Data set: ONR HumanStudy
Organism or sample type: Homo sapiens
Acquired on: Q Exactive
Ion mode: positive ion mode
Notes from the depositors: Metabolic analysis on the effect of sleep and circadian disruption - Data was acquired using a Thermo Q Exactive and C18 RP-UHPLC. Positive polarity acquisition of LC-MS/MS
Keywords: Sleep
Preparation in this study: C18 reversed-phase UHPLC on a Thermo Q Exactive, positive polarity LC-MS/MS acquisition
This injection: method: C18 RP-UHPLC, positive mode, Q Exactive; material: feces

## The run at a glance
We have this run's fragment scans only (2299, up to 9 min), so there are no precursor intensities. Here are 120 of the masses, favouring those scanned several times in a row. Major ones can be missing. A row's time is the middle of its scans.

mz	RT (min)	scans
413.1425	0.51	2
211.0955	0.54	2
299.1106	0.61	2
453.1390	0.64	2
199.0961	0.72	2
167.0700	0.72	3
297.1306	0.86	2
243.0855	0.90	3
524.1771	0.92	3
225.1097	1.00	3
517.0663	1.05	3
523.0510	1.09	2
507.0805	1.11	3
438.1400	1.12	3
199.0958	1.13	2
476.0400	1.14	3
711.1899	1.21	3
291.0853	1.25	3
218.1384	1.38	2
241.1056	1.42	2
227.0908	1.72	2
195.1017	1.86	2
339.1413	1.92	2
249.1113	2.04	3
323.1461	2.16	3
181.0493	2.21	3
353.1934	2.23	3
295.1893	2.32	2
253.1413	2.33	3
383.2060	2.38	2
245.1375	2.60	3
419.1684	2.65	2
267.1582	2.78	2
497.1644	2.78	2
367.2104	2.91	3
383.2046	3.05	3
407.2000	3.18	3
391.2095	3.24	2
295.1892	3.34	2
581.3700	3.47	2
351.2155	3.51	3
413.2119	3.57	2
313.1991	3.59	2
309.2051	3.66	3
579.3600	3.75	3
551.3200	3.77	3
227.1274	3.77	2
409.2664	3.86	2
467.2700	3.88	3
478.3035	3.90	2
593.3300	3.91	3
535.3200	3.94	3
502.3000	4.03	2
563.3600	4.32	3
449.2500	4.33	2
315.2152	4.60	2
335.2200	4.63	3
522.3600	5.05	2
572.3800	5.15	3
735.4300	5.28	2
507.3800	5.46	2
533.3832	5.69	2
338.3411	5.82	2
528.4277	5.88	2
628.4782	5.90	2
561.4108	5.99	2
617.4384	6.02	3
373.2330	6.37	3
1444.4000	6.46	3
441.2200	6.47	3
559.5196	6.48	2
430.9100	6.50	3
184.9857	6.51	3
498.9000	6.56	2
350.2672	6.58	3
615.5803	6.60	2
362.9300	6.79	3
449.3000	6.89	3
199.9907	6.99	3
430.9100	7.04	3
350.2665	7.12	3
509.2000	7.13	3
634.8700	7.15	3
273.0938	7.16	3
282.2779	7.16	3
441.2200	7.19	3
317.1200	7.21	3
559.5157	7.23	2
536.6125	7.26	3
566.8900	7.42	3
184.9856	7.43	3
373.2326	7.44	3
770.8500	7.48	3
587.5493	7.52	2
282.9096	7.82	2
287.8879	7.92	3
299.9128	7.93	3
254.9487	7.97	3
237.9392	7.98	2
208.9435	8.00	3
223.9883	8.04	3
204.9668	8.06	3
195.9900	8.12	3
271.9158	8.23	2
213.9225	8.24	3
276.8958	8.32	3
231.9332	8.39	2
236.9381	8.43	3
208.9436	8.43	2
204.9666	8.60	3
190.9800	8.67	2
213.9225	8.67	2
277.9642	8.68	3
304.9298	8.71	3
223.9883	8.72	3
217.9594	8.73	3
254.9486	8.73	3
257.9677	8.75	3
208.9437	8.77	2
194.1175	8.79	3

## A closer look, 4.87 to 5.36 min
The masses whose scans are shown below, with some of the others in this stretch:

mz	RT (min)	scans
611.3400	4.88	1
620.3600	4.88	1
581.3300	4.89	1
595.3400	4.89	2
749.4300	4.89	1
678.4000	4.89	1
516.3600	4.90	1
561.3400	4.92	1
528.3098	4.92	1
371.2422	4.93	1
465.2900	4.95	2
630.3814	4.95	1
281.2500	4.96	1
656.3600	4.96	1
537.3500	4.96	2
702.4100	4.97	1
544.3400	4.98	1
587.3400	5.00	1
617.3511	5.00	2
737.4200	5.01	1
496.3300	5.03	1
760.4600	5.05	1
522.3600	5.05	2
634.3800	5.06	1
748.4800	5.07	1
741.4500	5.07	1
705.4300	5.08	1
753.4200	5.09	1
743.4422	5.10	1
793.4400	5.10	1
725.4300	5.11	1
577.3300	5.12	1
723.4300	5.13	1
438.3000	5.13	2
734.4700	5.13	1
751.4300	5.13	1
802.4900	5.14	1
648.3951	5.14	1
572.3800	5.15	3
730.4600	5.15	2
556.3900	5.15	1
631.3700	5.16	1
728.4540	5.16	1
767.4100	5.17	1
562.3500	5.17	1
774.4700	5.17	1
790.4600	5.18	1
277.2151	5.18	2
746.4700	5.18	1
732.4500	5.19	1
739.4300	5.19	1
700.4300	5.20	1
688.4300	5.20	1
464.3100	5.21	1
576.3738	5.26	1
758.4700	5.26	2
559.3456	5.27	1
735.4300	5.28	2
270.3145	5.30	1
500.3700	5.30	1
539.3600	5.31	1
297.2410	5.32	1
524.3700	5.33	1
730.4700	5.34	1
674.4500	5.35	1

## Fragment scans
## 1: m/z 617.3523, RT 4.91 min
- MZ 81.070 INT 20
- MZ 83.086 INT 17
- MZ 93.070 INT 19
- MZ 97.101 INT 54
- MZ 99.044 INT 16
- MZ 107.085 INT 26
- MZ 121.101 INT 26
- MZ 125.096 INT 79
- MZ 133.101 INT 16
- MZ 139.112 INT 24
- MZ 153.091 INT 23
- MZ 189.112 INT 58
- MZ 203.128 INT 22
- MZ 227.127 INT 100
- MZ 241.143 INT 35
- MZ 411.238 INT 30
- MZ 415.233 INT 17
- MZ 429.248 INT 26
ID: Tentative composition C31H53O12+.
Peak assignments:
  81.070 = C6H9+
  83.086 = C6H11+
  93.070 = C7H9+
  97.101 = C7H13+
  99.044 = C5H7O2+
  107.085 = C8H11+
  139.112 = C9H15O+
  189.112 = C9H17O4+
  203.128 = C10H19O4+
  227.127 = C12H19O4+
  241.143 = C13H21O4+
  411.238 = C22H35O7+
  415.233 = C21H35O8+
  429.248 = C22H37O8+

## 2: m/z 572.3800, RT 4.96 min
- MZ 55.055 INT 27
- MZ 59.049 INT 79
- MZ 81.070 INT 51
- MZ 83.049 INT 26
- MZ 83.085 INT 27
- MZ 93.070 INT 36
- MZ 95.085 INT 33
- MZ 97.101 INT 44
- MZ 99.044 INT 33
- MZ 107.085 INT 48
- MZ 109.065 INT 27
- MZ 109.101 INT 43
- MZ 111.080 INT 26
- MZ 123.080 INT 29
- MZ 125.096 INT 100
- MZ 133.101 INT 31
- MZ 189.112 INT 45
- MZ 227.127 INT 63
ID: Low-mass fragments fit 109.101 C8H13+, 107.085 C8H11+, 97.101 C7H13+, 95.085 C7H11+, 93.070 C7H9+, 83.085 C6H11+, 81.070 C6H9+, 59.049 C3H7O+, 55.055 C4H7+. Candidate ion formulas, none certain: C30H54NO9+ 0.35. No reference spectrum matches.

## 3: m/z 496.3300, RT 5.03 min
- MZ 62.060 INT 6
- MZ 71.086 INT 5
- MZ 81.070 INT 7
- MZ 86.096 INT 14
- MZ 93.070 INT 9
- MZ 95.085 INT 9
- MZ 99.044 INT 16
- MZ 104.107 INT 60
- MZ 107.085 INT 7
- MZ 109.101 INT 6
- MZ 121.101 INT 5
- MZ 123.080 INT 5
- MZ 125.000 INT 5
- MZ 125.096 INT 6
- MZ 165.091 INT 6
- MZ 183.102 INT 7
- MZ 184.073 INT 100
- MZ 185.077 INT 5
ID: Low-mass fragments fit 109.101 C8H13+, 107.085 C8H11+, 104.107 C5H14NO+, 95.085 C7H11+, 93.070 C7H9+, 86.096 C5H12N+, 81.070 C6H9+, 71.086 C5H11+, 62.060 C2H8NO+. No formula scored well. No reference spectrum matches.

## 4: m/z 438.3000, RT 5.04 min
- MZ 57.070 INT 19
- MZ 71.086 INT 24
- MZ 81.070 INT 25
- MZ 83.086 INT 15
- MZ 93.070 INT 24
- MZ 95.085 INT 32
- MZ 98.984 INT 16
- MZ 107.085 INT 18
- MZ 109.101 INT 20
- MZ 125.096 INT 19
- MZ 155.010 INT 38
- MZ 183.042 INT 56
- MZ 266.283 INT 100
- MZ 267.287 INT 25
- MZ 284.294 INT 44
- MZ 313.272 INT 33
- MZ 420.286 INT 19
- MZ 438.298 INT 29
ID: C21H45NO6P+; most likely C21H44NO6P as [M+H]+. No structure assigned. This scan alone may not settle the call. (p = 0.72).
Peak assignments:
  57.070 = C4H9+
  71.086 = C5H11+
  81.070 = C6H9+
  83.086 = C6H11+
  93.070 = C7H9+
  95.085 = C7H11+
  98.984 = H4O4P+
  107.085 = C8H11+
  109.101 = C8H13+
  155.010 = C3H8O5P+
  183.042 = C5H12O5P+
  266.283 = C18H36N+
  284.294 = C18H38NO+
  313.272 = C19H37O3+
  420.286 = C21H43NO5P+
  438.298 = C21H45NO6P+ precursor

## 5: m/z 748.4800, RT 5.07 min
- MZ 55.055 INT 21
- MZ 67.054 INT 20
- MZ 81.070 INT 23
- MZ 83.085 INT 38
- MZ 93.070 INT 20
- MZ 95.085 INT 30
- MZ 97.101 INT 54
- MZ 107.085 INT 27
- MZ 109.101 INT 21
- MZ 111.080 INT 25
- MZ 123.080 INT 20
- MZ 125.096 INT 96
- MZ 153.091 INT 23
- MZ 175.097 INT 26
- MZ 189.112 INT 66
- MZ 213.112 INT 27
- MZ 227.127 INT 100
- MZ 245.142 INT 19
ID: Low-mass fragments fit 109.101 C8H13+, 107.085 C8H11+, 97.101 C7H13+, 95.085 C7H11+, 93.070 C7H9+, 83.085 C6H11+, 81.070 C6H9+, 67.054 C5H7+, 55.055 C4H7+. No formula scored well. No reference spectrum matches.

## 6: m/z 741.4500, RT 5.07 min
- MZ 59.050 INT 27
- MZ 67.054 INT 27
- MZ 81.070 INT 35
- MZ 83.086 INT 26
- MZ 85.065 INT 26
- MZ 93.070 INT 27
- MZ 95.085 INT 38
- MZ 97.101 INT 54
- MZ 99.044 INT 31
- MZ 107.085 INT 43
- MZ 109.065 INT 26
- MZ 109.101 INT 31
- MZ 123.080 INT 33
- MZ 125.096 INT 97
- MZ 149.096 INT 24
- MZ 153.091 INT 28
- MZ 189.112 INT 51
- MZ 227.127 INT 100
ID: Low-mass fragments fit 109.101 C8H13+, 107.085 C8H11+, 97.101 C7H13+, 95.085 C7H11+, 93.070 C7H9+, 83.086 C6H11+, 81.070 C6H9+, 67.054 C5H7+, 59.050 C3H7O+. No formula scored well. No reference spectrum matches.

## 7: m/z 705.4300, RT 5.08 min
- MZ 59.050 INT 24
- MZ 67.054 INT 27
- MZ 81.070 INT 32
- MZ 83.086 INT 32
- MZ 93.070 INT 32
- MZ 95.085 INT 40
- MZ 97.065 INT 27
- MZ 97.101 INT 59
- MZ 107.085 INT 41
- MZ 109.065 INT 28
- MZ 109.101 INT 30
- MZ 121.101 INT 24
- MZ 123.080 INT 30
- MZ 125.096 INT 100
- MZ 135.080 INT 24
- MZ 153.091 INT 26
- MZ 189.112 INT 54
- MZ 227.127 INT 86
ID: Low-mass fragments fit 109.101 C8H13+, 107.085 C8H11+, 97.101 C7H13+, 95.085 C7H11+, 93.070 C7H9+, 83.086 C6H11+, 81.070 C6H9+, 67.054 C5H7+, 59.050 C3H7O+. Candidate ion formulas, none certain: C32H65O16+ 0.09. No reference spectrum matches.

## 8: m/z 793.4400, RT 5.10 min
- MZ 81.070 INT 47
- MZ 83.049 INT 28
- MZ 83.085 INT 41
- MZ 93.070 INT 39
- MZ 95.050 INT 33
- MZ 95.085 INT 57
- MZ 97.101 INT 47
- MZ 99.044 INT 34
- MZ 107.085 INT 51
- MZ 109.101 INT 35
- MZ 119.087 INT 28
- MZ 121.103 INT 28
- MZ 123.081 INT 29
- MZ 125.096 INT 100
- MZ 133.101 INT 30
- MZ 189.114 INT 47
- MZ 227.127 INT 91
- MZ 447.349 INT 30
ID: Low-mass fragments fit 109.101 C8H13+, 107.085 C8H11+, 97.101 C7H13+, 95.085 C7H11+, 95.050 C6H7O+, 93.070 C7H9+, 83.085 C6H11+, 81.070 C6H9+. No formula scored well. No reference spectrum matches.

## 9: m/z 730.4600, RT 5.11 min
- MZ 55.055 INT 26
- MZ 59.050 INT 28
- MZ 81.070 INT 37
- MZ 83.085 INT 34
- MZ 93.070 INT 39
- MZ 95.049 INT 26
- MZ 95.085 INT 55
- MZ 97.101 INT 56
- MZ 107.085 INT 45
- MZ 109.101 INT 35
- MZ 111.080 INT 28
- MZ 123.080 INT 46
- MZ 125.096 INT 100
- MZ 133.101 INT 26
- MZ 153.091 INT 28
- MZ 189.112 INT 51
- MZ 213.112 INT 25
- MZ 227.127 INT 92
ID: Low-mass fragments fit 109.101 C8H13+, 107.085 C8H11+, 97.101 C7H13+, 95.085 C7H11+, 93.070 C7H9+, 83.085 C6H11+, 81.070 C6H9+, 59.050 C3H7O+, 55.055 C4H7+. Candidate ion formulas, none certain: C38H69NO10P+ 0.09. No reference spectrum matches.

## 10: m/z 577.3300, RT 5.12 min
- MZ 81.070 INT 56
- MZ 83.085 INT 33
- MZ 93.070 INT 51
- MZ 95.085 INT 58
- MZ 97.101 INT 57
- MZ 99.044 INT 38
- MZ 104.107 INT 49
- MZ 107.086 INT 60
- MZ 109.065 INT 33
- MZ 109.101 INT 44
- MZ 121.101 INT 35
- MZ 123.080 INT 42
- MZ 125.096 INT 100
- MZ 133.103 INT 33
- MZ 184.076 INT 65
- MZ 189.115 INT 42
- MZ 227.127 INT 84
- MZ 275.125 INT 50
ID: Low-mass fragments fit 109.101 C8H13+, 107.086 C8H11+, 104.107 C5H14NO+, 97.101 C7H13+, 95.085 C7H11+, 93.070 C7H9+, 83.085 C6H11+, 81.070 C6H9+. No formula scored well. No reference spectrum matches.

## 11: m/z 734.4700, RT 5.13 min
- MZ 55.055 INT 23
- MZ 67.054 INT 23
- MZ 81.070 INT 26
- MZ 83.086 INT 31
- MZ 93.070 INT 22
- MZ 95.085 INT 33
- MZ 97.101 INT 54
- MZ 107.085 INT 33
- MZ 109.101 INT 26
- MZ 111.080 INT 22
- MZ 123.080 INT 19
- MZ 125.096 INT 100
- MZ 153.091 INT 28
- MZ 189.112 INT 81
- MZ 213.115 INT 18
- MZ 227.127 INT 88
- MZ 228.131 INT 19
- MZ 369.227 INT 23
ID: Tentative composition C37H68NO13+. This scan alone may not settle the call. (p = 0.78).
Peak assignments:
  55.055 = C4H7+
  67.054 = C5H7+
  81.070 = C6H9+
  83.086 = C6H11+
  93.070 = C7H9+
  95.085 = C7H11+
  97.101 = C7H13+
  107.085 = C8H11+
  109.101 = C8H13+
  111.080 = C7H11O+
  189.112 = C9H17O4+
  213.115 = C14H15NO+•
  227.127 = C12H19O4+
  369.227 = C20H33O6+

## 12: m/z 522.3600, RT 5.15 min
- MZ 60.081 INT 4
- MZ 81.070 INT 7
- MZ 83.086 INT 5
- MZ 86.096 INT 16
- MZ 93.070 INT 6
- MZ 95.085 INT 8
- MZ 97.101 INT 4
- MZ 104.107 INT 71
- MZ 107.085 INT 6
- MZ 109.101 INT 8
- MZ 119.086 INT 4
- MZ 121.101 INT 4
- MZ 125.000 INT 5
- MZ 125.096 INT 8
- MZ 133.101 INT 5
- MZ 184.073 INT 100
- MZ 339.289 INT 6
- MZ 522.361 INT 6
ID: Low-mass fragments fit 109.101 C8H13+, 107.085 C8H11+, 104.107 C5H14NO+, 95.085 C7H11+, 93.070 C7H9+, 86.096 C5H12N+, 81.070 C6H9+. Candidate ion formulas, none certain: C30H52NO4S+ 0.36; C33H48NO4+ 0.09. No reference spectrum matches.

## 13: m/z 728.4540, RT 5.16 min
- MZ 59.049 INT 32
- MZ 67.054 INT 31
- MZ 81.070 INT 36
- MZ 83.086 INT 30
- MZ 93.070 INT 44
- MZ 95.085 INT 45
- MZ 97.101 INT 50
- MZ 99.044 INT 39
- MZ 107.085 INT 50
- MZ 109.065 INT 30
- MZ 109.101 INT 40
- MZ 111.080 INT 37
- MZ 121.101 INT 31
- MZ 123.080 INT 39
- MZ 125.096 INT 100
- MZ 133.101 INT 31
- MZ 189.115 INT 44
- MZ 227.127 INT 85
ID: Low-mass fragments fit 109.101 C8H13+, 107.085 C8H11+, 97.101 C7H13+, 95.085 C7H11+, 93.070 C7H9+, 83.086 C6H11+, 81.070 C6H9+, 67.054 C5H7+, 59.049 C3H7O+. Candidate ion formulas, none certain: C38H66NO12+ 0.10. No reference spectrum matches.

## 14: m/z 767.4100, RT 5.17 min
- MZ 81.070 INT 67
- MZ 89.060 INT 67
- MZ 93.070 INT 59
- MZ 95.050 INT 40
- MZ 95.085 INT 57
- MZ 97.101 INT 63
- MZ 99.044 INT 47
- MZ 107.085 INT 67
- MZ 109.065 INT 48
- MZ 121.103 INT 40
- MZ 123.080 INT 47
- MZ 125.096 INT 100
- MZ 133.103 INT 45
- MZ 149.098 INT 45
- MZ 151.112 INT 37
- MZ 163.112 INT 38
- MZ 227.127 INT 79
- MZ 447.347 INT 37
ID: Tentative composition C42H59N2O11+. (p = 0.58).
Candidates for C42H58N2O11 [M+H]+, with the chance of each:
  CCN(CC)Cc1cc2c3c4c(C)c(O)c2c(O)c1NC(=O)C(C)=CC=CC(C)C(O)C(C)C(O)C(C)C(OC(C)=O)C(C)C(OC)C=COC(C)(O4)C3=O, p=0.43
  none of these, p=0.57
Peak assignments:
  81.070 = C6H9+
  93.070 = C7H9+
  95.050 = C6H7O+
  95.085 = C7H11+
  97.101 = C7H13+
  99.044 = C5H7O2+
  107.085 = C8H11+
  109.065 = C7H9O+
  151.112 = C10H15O+
  163.112 = C11H15O+
  227.127 = C12H19O4+
  447.347 = C28H47O4+

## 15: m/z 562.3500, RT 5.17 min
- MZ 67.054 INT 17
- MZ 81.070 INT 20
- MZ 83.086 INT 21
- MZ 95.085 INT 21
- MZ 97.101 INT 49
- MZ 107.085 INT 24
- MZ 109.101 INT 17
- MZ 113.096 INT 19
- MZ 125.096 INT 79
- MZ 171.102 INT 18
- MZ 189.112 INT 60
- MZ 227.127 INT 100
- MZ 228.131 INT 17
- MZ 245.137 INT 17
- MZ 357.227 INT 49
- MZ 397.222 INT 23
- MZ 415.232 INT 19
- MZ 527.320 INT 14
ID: Tentative composition C26H54NNaO8P+. This ion alone may not settle the call. (p = 0.51).
Peak assignments:
  67.054 = C5H7+
  81.070 = C6H9+
  83.086 = C6H11+
  95.085 = C7H11+
  97.101 = C7H13+
  107.085 = C8H11+
  109.101 = C8H13+
  113.096 = C7H13O+
  171.102 = C9H15O3+
  189.112 = C9H17O4+
  227.127 = C12H19O4+

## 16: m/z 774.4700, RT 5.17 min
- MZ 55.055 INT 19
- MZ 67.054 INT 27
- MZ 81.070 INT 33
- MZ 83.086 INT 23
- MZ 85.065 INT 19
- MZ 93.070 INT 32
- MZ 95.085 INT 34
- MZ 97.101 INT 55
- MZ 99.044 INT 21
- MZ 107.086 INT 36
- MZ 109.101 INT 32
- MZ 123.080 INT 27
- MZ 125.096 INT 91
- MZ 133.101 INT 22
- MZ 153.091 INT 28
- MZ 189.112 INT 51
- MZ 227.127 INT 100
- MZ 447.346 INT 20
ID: Low-mass fragments fit 109.101 C8H13+, 107.086 C8H11+, 97.101 C7H13+, 95.085 C7H11+, 93.070 C7H9+, 83.086 C6H11+, 81.070 C6H9+, 67.054 C5H7+, 55.055 C4H7+. No formula scored well. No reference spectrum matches.

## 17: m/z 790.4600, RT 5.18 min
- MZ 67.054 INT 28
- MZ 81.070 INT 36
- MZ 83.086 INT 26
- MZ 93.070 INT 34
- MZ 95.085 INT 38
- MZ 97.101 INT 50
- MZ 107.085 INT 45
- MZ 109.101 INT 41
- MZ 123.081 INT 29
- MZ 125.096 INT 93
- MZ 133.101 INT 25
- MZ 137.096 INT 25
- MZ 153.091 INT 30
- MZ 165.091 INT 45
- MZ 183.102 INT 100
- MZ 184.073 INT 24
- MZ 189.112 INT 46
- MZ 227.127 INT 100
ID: Low-mass fragments fit 109.101 C8H13+, 107.085 C8H11+, 97.101 C7H13+, 95.085 C7H11+, 93.070 C7H9+, 83.086 C6H11+, 81.070 C6H9+, 67.054 C5H7+. No formula scored well. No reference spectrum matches.

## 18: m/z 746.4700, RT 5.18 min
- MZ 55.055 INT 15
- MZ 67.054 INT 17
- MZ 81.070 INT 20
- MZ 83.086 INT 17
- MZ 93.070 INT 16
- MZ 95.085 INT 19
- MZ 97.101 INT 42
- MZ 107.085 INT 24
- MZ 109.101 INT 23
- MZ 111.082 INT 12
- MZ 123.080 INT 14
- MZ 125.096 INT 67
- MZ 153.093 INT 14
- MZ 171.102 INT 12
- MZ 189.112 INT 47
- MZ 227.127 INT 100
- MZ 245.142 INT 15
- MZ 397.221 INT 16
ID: Low-mass fragments fit 111.082 C7H11O+, 109.101 C8H13+, 107.085 C8H11+, 97.101 C7H13+, 95.085 C7H11+, 93.070 C7H9+, 83.086 C6H11+, 81.070 C6H9+, 67.054 C5H7+, 55.055 C4H7+. Candidate ion formulas, none certain: C38H68NO13+ 0.16. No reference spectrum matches.

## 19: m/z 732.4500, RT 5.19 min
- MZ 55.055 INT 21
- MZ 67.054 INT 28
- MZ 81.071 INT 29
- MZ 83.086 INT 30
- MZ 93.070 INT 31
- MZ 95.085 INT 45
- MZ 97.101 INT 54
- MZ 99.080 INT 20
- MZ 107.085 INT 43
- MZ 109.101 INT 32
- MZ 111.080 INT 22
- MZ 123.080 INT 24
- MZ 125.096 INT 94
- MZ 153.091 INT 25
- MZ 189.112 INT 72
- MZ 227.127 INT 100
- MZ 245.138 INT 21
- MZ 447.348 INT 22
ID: Low-mass fragments fit 109.101 C8H13+, 107.085 C8H11+, 97.101 C7H13+, 95.085 C7H11+, 93.070 C7H9+, 83.086 C6H11+, 81.071 C6H9+, 67.054 C5H7+, 55.055 C4H7+. Candidate ion formulas, none certain: C37H66NO13+ 0.16. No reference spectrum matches.

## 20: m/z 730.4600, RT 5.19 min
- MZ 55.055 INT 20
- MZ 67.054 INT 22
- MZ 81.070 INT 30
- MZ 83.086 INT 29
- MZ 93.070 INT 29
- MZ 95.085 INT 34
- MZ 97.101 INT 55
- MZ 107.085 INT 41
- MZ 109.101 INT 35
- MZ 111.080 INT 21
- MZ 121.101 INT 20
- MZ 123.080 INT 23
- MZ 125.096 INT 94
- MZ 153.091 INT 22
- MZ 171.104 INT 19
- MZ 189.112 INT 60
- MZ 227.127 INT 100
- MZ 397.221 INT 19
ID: Low-mass fragments fit 109.101 C8H13+, 107.085 C8H11+, 97.101 C7H13+, 95.085 C7H11+, 93.070 C7H9+, 83.086 C6H11+, 81.070 C6H9+, 67.054 C5H7+, 55.055 C4H7+. Candidate ion formulas, none certain: C38H69NO10P+ 0.09. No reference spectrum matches.

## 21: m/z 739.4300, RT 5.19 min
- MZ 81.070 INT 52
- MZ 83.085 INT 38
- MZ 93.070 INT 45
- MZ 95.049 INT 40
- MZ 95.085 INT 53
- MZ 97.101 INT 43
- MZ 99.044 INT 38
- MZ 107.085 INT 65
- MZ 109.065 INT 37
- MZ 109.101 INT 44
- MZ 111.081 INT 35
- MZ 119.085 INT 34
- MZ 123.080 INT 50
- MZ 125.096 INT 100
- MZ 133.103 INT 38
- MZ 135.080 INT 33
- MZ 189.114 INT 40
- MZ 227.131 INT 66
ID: Low-mass fragments fit 119.085 C9H11+, 109.101 C8H13+, 107.085 C8H11+, 97.101 C7H13+, 95.085 C7H11+, 93.070 C7H9+, 83.085 C6H11+, 81.070 C6H9+. No formula scored well. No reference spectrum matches.

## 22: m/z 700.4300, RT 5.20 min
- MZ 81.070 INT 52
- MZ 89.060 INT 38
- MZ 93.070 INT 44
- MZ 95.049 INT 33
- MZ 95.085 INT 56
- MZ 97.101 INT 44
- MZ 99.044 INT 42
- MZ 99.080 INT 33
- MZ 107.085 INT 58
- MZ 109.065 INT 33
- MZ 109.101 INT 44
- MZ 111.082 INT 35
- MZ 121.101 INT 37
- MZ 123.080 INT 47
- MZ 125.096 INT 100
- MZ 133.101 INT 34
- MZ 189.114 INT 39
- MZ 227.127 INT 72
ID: Low-mass fragments fit 111.082 C7H11O+, 109.101 C8H13+, 107.085 C8H11+, 97.101 C7H13+, 95.085 C7H11+, 93.070 C7H9+, 89.060 C4H9O2+, 81.070 C6H9+. No formula scored well. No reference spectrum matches.

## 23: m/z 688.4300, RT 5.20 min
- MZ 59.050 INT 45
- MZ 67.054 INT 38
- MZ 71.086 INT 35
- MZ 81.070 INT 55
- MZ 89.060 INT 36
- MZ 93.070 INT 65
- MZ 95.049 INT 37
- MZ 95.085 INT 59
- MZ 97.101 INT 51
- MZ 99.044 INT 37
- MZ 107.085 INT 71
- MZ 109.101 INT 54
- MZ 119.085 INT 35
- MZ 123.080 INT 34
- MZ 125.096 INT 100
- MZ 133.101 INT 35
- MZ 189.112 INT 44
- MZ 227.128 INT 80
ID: Low-mass fragments fit 119.085 C9H11+, 109.101 C8H13+, 107.085 C8H11+, 97.101 C7H13+, 95.085 C7H11+, 93.070 C7H9+, 89.060 C4H9O2+, 81.070 C6H9+, 71.086 C5H11+, 67.054 C5H7+, 59.050 C3H7O+. No formula scored well. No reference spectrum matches.

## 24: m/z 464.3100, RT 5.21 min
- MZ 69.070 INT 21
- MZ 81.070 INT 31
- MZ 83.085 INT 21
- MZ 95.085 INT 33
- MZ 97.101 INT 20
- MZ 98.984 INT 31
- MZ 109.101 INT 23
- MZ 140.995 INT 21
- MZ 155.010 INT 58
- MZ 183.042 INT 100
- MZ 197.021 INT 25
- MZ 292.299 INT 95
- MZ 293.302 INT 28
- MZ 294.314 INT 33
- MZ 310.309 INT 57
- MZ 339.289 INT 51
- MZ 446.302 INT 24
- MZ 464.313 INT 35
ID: Ion formula C23H47NO6P+; adduct and structure open. This scan alone may not settle the call. (p = 0.92).
Peak assignments:
  69.070 = C5H9+
  81.070 = C6H9+
  83.085 = C6H11+
  95.085 = C7H11+
  97.101 = C7H13+
  98.984 = H4O4P+
  109.101 = C8H13+
  140.995 = C2H6O5P+
  155.010 = C3H8O5P+
  183.042 = C5H12O5P+
  197.021 = C5H10O6P+
  292.299 = C20H38N+
  294.314 = C20H40N+
  310.309 = C20H40NO+
  339.289 = C21H39O3+
  446.302 = C23H45NO5P+
  464.313 = C23H47NO6P+ precursor

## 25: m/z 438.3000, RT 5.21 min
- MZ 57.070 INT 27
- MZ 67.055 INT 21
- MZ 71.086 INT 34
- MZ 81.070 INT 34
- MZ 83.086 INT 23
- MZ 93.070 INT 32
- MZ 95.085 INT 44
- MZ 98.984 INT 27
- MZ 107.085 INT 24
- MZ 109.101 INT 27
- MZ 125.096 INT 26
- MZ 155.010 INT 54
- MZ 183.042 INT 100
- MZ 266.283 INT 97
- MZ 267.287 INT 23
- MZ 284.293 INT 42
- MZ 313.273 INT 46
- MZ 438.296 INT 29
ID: C21H45NO6P+; most likely C21H44NO6P as [M+H]+. No structure assigned. (p = 0.78). Class: Glycerophospholipids.
Peak assignments:
  57.070 = C4H9+
  67.055 = C5H7+
  71.086 = C5H11+
  81.070 = C6H9+
  83.086 = C6H11+
  93.070 = C7H9+
  95.085 = C7H11+
  98.984 = H4O4P+
  107.085 = C8H11+
  109.101 = C8H13+
  155.010 = C3H8O5P+
  183.042 = C5H12O5P+
  266.283 = C18H36N+
  284.293 = C18H38NO+
  313.273 = C19H37O3+
  438.296 = C21H45NO6P+ precursor

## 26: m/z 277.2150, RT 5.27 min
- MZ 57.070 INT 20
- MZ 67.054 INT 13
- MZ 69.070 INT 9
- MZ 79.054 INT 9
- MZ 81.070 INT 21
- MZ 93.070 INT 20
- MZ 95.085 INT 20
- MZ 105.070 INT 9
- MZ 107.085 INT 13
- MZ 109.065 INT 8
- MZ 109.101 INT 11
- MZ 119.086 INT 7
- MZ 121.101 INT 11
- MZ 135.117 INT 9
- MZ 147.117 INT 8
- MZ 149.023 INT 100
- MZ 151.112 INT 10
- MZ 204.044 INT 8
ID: Ion formula C18H29O2+; adduct and structure open. (p = 0.99).
Peak assignments:
  57.070 = C4H9+
  67.054 = C5H7+
  69.070 = C5H9+
  79.054 = C6H7+
  81.070 = C6H9+
  93.070 = C7H9+
  95.085 = C7H11+
  105.070 = C8H9+
  107.085 = C8H11+
  109.065 = C7H9O+
  109.101 = C8H13+
  119.086 = C9H11+
  135.117 = C10H15+
  147.117 = C11H15+
  151.112 = C10H15O+

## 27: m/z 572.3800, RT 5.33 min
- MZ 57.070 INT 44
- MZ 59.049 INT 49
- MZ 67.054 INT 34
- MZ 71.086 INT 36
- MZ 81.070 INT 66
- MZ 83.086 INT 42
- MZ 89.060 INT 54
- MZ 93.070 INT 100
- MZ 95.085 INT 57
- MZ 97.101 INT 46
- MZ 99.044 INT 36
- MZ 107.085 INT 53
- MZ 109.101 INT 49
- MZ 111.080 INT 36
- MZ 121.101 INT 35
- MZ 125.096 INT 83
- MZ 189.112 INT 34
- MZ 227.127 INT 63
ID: Low-mass fragments fit 109.101 C8H13+, 107.085 C8H11+, 97.101 C7H13+, 95.085 C7H11+, 93.070 C7H9+, 89.060 C4H9O2+, 83.086 C6H11+, 81.070 C6H9+, 71.086 C5H11+, 67.054 C5H7+, 59.049 C3H7O+, 57.070 C4H9+. Candidate ion formulas, none certain: C30H54NO9+ 0.35. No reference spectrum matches.

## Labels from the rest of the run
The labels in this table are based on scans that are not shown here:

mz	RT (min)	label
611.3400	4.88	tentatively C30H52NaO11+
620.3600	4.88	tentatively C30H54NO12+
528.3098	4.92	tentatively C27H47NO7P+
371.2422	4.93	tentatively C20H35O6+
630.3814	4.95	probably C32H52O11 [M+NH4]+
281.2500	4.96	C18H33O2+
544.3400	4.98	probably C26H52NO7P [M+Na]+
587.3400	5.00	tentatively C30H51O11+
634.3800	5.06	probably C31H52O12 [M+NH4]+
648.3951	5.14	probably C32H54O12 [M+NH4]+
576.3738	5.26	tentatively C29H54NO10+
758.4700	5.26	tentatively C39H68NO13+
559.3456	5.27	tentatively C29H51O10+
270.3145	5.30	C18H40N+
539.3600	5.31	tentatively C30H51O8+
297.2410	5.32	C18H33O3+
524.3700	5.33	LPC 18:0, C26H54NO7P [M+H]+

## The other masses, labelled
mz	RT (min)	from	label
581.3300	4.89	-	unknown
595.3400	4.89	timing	probably [M+H-H2O]+ of the molecule that gives 630.3814 (C32H52O11)
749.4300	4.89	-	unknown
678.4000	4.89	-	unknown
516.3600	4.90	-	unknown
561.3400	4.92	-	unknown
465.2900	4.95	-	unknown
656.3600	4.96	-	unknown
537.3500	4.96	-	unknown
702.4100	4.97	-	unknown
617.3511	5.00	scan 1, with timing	probably [M+H]+ of the molecule that gives 634.3800 (C31H52O12)
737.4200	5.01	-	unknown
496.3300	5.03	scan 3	unknown
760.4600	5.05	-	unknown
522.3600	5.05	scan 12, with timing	probably [M+H]+ of the molecule that gives 544.3400 (C26H52NO7P)
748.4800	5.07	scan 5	unknown
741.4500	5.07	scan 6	unknown
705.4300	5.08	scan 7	unknown
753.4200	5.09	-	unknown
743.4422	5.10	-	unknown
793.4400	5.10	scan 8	unknown
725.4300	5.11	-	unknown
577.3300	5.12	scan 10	unknown
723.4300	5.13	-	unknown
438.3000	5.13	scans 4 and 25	probably C21H44NO6P [M+H]+
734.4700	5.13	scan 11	tentatively C37H68NO13+
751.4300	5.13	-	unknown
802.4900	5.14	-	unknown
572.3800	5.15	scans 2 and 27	unknown
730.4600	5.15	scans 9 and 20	unknown
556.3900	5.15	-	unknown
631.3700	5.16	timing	probably [M+H]+ of the molecule that gives 648.3951 (C32H54O12)
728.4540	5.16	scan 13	unknown
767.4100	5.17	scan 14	tentatively C42H59N2O11+
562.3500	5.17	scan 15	tentatively C26H54NNaO8P+
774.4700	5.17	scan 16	unknown
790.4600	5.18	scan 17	unknown
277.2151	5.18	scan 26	C18H29O2+
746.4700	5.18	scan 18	unknown
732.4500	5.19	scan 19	unknown
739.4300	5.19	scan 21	unknown
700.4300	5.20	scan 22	unknown
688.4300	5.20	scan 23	unknown
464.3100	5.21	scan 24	probably C23H47NO6P+
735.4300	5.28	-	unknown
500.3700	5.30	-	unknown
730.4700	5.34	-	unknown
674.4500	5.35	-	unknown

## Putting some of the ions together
- At 4.95 min, 2 masses probably come from one molecule, C32H52O11: 630.3814 [M+NH4]+ and 595.3400 [M+H-H2O]+.
- At 4.98 min, 2 masses probably come from one molecule, C26H52NO7P: 544.3400 [M+Na]+ and 522.3600 [M+H]+.
- At 5.06 min, 2 masses probably come from one molecule, C31H52O12: 634.3800 [M+NH4]+ and 617.3511 [M+H]+.
- At 5.14 min, 2 masses probably come from one molecule, C32H54O12: 648.3951 [M+NH4]+ and 631.3700 [M+H]+.